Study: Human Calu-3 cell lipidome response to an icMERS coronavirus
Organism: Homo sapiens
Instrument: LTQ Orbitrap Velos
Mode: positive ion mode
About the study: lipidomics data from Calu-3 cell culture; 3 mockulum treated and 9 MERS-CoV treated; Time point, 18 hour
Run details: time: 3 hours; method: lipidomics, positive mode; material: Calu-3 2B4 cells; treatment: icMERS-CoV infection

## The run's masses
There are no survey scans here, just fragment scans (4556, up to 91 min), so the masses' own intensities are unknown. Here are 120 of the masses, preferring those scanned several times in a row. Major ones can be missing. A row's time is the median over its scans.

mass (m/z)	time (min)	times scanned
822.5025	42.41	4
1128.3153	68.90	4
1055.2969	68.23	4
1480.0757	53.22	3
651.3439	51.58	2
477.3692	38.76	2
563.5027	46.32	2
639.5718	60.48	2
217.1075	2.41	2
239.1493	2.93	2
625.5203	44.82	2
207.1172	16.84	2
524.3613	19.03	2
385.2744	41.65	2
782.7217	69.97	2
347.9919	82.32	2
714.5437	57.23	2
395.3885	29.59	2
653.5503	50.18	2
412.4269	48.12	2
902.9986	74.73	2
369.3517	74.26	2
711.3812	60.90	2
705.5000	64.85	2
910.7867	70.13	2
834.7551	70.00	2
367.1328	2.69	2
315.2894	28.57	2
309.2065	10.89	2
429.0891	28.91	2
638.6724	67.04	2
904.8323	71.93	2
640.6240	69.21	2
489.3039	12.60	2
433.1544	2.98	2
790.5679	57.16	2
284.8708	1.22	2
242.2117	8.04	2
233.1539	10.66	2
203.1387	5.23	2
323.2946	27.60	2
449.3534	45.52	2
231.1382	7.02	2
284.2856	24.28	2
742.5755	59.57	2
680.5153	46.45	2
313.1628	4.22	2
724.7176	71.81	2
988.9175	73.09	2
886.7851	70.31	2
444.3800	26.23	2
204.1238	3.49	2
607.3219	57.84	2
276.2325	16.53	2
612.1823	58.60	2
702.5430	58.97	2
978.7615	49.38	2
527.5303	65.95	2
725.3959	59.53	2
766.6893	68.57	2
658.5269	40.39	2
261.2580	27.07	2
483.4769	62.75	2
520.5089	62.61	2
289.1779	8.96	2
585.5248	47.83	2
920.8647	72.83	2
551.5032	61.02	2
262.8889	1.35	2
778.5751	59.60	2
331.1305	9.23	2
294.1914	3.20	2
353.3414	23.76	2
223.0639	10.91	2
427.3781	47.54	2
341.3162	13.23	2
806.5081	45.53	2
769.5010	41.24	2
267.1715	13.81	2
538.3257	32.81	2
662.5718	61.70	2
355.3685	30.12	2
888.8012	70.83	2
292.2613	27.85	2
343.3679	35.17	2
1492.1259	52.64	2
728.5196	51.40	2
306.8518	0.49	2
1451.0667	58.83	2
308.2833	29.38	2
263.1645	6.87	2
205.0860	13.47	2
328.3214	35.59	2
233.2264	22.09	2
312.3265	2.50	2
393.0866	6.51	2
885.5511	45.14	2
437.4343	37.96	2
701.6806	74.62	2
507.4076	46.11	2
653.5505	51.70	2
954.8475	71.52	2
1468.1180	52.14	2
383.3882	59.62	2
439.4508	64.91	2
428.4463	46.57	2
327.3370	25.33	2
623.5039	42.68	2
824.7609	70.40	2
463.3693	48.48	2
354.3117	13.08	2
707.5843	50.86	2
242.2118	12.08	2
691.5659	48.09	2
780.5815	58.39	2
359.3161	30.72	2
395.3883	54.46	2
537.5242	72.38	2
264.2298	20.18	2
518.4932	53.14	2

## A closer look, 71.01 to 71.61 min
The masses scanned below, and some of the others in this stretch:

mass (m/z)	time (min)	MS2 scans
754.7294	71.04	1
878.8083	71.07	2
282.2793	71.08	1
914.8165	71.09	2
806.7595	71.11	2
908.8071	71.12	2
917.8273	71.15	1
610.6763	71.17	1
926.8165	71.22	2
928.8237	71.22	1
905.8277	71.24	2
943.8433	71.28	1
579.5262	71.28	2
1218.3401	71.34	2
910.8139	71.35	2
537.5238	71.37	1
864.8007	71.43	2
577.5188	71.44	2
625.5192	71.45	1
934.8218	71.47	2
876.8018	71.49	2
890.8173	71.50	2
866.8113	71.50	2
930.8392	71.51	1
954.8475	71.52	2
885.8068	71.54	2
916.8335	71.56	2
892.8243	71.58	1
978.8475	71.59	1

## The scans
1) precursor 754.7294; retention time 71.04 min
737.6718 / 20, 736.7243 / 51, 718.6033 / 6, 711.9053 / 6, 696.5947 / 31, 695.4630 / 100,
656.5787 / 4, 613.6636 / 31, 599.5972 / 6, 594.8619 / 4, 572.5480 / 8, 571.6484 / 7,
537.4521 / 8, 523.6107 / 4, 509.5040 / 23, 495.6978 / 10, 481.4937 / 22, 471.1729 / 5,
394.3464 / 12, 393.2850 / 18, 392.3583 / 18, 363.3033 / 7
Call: Ion formula probably C47H96NO5+.

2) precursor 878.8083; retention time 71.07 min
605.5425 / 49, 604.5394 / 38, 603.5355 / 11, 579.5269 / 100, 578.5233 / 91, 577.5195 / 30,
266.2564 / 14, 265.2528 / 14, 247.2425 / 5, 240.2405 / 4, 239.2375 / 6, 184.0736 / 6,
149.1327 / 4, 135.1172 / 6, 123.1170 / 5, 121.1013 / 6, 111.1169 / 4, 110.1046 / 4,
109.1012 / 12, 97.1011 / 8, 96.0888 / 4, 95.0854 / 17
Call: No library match. No formula scored well. Fragments with one fitting formula: 135.1172 C10H15+, 121.1013 C9H13+, 109.1012 C8H13+, 97.1011 C7H13+, 95.0854 C7H11+.

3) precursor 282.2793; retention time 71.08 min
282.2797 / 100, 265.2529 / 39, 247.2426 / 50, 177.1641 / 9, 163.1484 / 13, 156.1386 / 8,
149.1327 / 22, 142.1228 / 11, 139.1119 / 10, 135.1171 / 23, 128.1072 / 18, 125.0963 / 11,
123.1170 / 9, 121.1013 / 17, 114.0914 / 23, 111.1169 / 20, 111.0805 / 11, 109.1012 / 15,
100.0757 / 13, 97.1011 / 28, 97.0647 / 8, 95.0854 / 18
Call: C18H35NO, seen as [M+H]+: FA 18:1 amide.
Fragment ions: 95.0854 = C7H11+ | 97.0647 = C6H9O+ | 97.1011 = C7H13+ | 100.0757 = C5H10NO+ | 109.1012 = C8H13+ | 111.0805 = C7H11O+ | 111.1169 = C8H15+ | 114.0914 = C6H12NO+ | 121.1013 = C9H13+ | 123.1170 = C9H15+ | 125.0963 = C8H13O+ | 128.1072 = C7H14NO+ | 135.1171 = C10H15+ | 139.1119 = C9H15O+ | 142.1228 = C8H16NO+ | 149.1327 = C11H17+ | 156.1386 = C9H18NO+ | 247.2426 = C18H31+ | 265.2529 = C18H33O+ | 282.2797 = C18H36NO+ precursor

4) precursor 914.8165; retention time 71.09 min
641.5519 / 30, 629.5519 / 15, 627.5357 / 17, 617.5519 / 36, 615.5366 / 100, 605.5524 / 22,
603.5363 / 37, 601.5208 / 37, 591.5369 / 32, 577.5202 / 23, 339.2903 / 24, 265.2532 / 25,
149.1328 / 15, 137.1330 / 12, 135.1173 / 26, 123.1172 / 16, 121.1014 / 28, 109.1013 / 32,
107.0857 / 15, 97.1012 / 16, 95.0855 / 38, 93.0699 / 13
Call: triacylglycerol; TG 55:4; C58H104O6; [M+NH4]+.
Fragment ions: 93.0699 = C7H9+ | 95.0855 = C7H11+ | 97.1012 = C7H13+ | 107.0857 = C8H11+ | 109.1013 = C8H13+ | 121.1014 = C9H13+ | 123.1172 = C9H15+ | 135.1173 = C10H15+ | 137.1330 = C10H17+ | 149.1328 = C11H17+ | 265.2532 = C18H33O+ | 339.2903 = C21H39O3+ | 577.5202 = C37H69O4+ | 591.5369 = C38H71O4+ | 601.5208 = C39H69O4+ | 603.5363 = C39H71O4+ | 605.5524 = C39H73O4+ | 615.5366 = C40H71O4+ | 617.5519 = C40H73O4+ | 627.5357 = C41H71O4+ | 629.5519 = C41H73O4+ | 641.5519 = C42H73O4+

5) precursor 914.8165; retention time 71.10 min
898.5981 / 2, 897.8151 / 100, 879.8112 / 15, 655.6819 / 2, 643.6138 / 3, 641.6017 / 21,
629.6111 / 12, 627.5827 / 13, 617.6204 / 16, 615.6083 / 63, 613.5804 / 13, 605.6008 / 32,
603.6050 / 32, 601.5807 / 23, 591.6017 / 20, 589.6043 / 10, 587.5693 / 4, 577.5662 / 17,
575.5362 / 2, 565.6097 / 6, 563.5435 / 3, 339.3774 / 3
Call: Ion formula probably C58H108NO6+.
Fragment ions: 601.5807 = C40H75NO2+• | 605.6008 = C44H77+ | 613.5804 = C41H75NO2+• | 615.6083 = C42H79O2+ | 897.8151 = C58H107NO5+•

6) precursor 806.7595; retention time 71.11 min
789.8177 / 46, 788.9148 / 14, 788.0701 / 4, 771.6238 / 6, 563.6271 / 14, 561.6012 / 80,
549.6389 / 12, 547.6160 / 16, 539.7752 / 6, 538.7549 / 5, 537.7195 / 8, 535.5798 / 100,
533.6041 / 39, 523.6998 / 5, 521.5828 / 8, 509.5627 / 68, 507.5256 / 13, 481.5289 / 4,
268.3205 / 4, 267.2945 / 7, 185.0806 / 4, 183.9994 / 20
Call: Ion formula probably C51H100NO5+.

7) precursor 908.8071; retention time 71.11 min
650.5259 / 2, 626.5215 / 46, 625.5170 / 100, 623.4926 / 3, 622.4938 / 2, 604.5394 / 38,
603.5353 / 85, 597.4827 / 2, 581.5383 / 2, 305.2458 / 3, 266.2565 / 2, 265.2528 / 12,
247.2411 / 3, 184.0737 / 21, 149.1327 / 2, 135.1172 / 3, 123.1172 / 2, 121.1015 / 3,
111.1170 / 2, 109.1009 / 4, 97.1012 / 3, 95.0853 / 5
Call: Ion formula probably C59H106NO5+. Another ion of the same compound would help confirm this.

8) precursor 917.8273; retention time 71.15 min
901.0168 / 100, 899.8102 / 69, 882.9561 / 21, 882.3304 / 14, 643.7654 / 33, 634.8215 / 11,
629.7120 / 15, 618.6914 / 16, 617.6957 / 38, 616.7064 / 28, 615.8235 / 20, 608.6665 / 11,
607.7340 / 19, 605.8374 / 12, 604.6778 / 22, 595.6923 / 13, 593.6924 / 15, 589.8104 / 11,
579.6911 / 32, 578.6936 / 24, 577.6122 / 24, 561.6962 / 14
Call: Ion formula probably C57H109N2O6+. A better scan would help confirm this.

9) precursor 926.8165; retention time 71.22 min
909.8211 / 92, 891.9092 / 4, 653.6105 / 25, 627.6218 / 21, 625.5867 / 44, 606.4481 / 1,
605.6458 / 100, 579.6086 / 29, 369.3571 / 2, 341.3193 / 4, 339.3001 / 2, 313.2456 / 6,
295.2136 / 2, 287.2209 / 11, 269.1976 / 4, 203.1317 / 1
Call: Ion formula probably C59H108NO6+.

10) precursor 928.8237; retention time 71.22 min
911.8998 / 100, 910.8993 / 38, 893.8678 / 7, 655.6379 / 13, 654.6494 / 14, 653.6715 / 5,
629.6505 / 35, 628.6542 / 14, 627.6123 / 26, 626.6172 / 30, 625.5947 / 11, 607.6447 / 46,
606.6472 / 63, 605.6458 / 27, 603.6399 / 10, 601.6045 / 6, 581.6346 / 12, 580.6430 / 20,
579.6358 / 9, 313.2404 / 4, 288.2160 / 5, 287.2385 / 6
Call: The ion is C59H108NO6+. The selected precursor is its M+2 isotope peak.

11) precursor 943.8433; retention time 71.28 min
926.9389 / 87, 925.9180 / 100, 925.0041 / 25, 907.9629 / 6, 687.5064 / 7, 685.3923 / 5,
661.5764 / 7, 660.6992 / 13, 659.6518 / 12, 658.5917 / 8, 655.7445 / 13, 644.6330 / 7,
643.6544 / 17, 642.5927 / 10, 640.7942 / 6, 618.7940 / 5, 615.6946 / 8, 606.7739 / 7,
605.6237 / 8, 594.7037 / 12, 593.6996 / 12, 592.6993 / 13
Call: Ion formula probably C59H111N2O6+. Another ion of the same compound would help confirm this.

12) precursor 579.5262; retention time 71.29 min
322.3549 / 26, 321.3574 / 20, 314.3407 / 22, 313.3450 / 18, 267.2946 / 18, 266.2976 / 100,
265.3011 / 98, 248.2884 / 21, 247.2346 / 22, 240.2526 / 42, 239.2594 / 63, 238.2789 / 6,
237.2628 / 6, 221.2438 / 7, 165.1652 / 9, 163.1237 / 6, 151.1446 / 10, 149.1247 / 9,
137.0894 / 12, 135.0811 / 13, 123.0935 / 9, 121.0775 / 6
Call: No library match. No formula scored well. Fragments with one fitting formula: 163.1237 C10H15N2+, 135.0811 C9H11O+.

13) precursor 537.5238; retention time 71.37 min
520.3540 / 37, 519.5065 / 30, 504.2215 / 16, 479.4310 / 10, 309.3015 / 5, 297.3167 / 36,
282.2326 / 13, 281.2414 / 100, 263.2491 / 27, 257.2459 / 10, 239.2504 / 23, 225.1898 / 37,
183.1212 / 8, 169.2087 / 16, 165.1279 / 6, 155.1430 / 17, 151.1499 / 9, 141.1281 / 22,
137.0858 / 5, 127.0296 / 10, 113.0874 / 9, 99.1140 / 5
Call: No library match. No formula scored well. Fragments with one fitting formula: 165.1279 C11H17O+, 155.1430 C10H19O+, 141.1281 C9H17O+.

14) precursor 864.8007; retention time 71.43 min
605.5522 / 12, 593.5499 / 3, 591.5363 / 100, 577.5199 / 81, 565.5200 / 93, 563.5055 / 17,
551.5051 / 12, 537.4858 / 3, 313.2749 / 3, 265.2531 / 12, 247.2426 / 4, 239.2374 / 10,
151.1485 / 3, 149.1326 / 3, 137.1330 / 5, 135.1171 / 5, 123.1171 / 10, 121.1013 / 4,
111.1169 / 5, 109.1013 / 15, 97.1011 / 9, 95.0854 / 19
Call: Level 3: TG 51:1 | C54H102O6 | [M+NH4]+.
Fragment ions: 95.0854 = C7H11+ | 97.1011 = C7H13+ | 109.1013 = C8H13+ | 111.1169 = C8H15+ | 121.1013 = C9H13+ | 123.1171 = C9H15+ | 135.1171 = C10H15+ | 137.1330 = C10H17+ | 239.2374 = C16H31O+ | 265.2531 = C18H33O+ | 551.5051 = C35H67O4+ | 563.5055 = C36H67O4+ | 565.5200 = C36H69O4+ | 577.5199 = C37H69O4+ | 591.5363 = C38H71O4+ | 605.5522 = C39H73O4+

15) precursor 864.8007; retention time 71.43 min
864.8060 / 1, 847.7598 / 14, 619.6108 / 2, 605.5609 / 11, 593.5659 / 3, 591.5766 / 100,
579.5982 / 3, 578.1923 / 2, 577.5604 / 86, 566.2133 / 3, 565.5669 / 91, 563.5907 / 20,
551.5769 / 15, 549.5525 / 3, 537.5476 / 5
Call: Ion formula probably C54H106NO6+.

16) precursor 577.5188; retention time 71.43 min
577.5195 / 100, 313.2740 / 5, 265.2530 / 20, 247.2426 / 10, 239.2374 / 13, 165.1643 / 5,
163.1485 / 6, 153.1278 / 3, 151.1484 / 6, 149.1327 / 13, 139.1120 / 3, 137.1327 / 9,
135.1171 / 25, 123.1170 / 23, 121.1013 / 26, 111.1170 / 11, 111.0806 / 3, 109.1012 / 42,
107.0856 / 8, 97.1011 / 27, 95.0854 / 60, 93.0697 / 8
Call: The ion is C37H69O4+.
Fragment ions: 93.0697 = C7H9+ | 95.0854 = C7H11+ | 97.1011 = C7H13+ | 107.0856 = C8H11+ | 109.1012 = C8H13+ | 111.0806 = C7H11O+ | 111.1170 = C8H15+ | 121.1013 = C9H13+ | 123.1170 = C9H15+ | 135.1171 = C10H15+ | 137.1327 = C10H17+ | 139.1120 = C9H15O+ | 149.1327 = C11H17+ | 151.1484 = C11H19+ | 153.1278 = C10H17O+ | 163.1485 = C12H19+ | 165.1643 = C12H21+ | 239.2374 = C16H31O+ | 247.2426 = C18H31+ | 265.2530 = C18H33O+ | 313.2740 = C19H37O3+ | 577.5195 = C37H69O4+ precursor

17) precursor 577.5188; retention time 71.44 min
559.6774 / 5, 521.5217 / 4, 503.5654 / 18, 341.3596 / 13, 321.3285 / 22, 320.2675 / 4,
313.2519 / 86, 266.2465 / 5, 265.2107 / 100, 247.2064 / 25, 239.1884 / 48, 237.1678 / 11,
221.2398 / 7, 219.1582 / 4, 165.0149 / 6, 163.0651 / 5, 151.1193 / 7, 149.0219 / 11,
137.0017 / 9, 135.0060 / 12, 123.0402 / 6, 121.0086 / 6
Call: Ion formula probably C37H69O4+. A better scan would help confirm this.

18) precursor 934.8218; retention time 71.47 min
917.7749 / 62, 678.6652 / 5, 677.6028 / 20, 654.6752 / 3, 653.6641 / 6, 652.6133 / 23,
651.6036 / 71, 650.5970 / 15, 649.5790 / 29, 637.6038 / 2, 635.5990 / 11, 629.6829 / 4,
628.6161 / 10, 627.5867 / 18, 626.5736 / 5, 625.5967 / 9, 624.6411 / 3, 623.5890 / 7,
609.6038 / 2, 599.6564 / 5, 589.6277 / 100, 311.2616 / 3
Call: Ion formula probably C61H108NO5+. A better scan would help confirm this.

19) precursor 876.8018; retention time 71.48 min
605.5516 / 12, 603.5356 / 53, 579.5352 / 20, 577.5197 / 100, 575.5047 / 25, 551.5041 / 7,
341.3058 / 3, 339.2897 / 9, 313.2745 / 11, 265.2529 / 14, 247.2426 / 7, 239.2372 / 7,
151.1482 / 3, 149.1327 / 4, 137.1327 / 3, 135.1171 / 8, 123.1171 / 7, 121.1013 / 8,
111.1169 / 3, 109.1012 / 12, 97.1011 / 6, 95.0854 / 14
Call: Lipid: TG 52:2 (C55H102O6, [M+NH4]+).
Fragment ions: 95.0854 = C7H11+ | 97.1011 = C7H13+ | 109.1012 = C8H13+ | 121.1013 = C9H13+ | 123.1171 = C9H15+ | 135.1171 = C10H15+ | 149.1327 = C11H17+ | 239.2372 = C16H31O+ | 247.2426 = C18H31+ | 265.2529 = C18H33O+ | 313.2745 = C19H37O3+ | 339.2897 = C21H39O3+ | 551.5041 = C35H67O4+ | 575.5047 = C37H67O4+ | 577.5197 = C37H69O4+ | 579.5352 = C37H71O4+ | 603.5356 = C39H71O4+ | 605.5516 = C39H73O4+

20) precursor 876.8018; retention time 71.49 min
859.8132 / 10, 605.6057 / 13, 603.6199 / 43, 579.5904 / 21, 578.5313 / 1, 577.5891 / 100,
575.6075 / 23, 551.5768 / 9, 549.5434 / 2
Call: The ion is C55H106NO6+. A better scan would help confirm this.

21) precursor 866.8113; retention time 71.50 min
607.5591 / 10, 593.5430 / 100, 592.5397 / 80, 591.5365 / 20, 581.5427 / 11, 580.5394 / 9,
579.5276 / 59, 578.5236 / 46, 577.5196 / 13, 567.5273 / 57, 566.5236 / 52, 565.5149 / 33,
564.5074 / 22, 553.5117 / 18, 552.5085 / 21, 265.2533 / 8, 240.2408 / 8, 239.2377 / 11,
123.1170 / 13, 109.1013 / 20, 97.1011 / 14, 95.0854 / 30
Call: Ion formula probably C54H106NO6+. The selected precursor is its M+2 isotope peak.

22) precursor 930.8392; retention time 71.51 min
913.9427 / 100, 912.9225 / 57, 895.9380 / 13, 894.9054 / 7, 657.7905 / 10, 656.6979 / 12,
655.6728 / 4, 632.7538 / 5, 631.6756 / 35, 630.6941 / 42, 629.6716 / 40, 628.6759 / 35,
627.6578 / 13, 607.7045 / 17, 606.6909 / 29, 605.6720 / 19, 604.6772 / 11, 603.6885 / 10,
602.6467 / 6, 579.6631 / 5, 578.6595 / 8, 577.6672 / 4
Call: The ion is C59H110NO6+. The selected precursor is its M+2 isotope peak.

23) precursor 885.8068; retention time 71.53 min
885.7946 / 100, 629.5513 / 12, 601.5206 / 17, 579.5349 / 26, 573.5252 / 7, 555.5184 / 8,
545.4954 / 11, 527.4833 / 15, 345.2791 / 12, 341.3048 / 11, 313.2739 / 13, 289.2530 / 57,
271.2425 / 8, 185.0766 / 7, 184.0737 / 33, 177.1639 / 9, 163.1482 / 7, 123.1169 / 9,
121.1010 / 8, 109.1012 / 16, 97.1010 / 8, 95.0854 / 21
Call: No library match. No formula scored well. Fragments with one fitting formula: 163.1482 C12H19+, 123.1169 C9H15+, 121.1010 C9H13+, 109.1012 C8H13+, 97.1010 C7H13+, 95.0854 C7H11+.

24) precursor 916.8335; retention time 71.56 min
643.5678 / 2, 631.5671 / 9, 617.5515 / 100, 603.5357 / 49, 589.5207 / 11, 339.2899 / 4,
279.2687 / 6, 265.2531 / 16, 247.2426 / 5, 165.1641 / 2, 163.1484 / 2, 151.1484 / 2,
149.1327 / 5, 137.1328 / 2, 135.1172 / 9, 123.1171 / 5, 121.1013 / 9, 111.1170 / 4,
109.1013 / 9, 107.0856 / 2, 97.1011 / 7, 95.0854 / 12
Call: triacylglycerol; TG 55:3; C58H106O6; [M+NH4]+. Only the total of carbons and double bonds is known.
Fragment ions: 95.0854 = C7H11+ | 97.1011 = C7H13+ | 109.1013 = C8H13+ | 121.1013 = C9H13+ | 123.1171 = C9H15+ | 135.1172 = C10H15+ | 149.1327 = C11H17+ | 247.2426 = C18H31+ | 265.2531 = C18H33O+ | 279.2687 = C19H35O+ | 589.5207 = C38H69O4+ | 603.5357 = C39H71O4+ | 617.5515 = C40H73O4+ | 631.5671 = C41H75O4+

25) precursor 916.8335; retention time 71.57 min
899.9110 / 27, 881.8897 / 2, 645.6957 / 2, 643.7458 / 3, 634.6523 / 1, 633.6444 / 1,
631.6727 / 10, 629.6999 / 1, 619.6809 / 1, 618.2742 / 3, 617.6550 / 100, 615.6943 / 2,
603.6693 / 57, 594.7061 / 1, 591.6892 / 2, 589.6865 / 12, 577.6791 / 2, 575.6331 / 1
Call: Ion formula probably C58H110NO6+. A better scan would help confirm this.

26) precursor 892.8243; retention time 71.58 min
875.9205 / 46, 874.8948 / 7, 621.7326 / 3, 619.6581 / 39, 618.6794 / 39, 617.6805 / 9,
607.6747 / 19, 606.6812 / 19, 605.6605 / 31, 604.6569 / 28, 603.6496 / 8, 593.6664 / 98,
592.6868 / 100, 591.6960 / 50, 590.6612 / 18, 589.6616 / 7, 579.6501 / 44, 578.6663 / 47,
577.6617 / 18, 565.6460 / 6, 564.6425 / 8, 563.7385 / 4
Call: Ion formula probably C56H108NO6+. The selected precursor is its M+2 isotope peak.

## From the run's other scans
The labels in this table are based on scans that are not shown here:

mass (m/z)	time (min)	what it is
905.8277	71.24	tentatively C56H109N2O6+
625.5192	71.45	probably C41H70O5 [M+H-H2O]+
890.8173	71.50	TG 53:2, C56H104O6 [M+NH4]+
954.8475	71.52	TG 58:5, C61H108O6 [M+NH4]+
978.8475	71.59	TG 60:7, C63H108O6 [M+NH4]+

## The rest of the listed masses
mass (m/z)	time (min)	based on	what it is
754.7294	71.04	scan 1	tentatively C47H96NO5+
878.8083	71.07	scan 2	no label
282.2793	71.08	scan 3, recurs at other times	putatively FA 18:1 amide, C18H35NO [M+H]+, usually a lab contaminant (perhaps background, or a peak's tail)
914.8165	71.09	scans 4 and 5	TG 55:4, C58H104O6 [M+NH4]+
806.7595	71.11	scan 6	tentatively C51H100NO5+
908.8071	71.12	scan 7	tentatively C59H106NO5+
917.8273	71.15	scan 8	tentatively C57H109N2O6+
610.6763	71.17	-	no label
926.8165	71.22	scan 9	tentatively C59H108NO6+
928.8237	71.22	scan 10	perhaps an isotope peak of C59H108NO6+
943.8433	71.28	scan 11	tentatively C59H111N2O6+
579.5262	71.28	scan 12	no label
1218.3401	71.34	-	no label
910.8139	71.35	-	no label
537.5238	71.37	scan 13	no label
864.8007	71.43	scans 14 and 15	TG 51:1, C54H102O6 [M+NH4]+
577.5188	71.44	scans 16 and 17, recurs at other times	C37H69O4+ (perhaps background, or a peak's tail)
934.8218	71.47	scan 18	tentatively C61H108NO5+
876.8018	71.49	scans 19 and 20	TG 52:2, C55H102O6 [M+NH4]+
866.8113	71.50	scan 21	perhaps an isotope peak of C54H106NO6+
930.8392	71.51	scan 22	perhaps an isotope peak of C59H110NO6+
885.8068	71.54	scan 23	no label
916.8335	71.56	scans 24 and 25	TG 55:3, C58H106O6 [M+NH4]+
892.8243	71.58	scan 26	perhaps an isotope peak of C56H108NO6+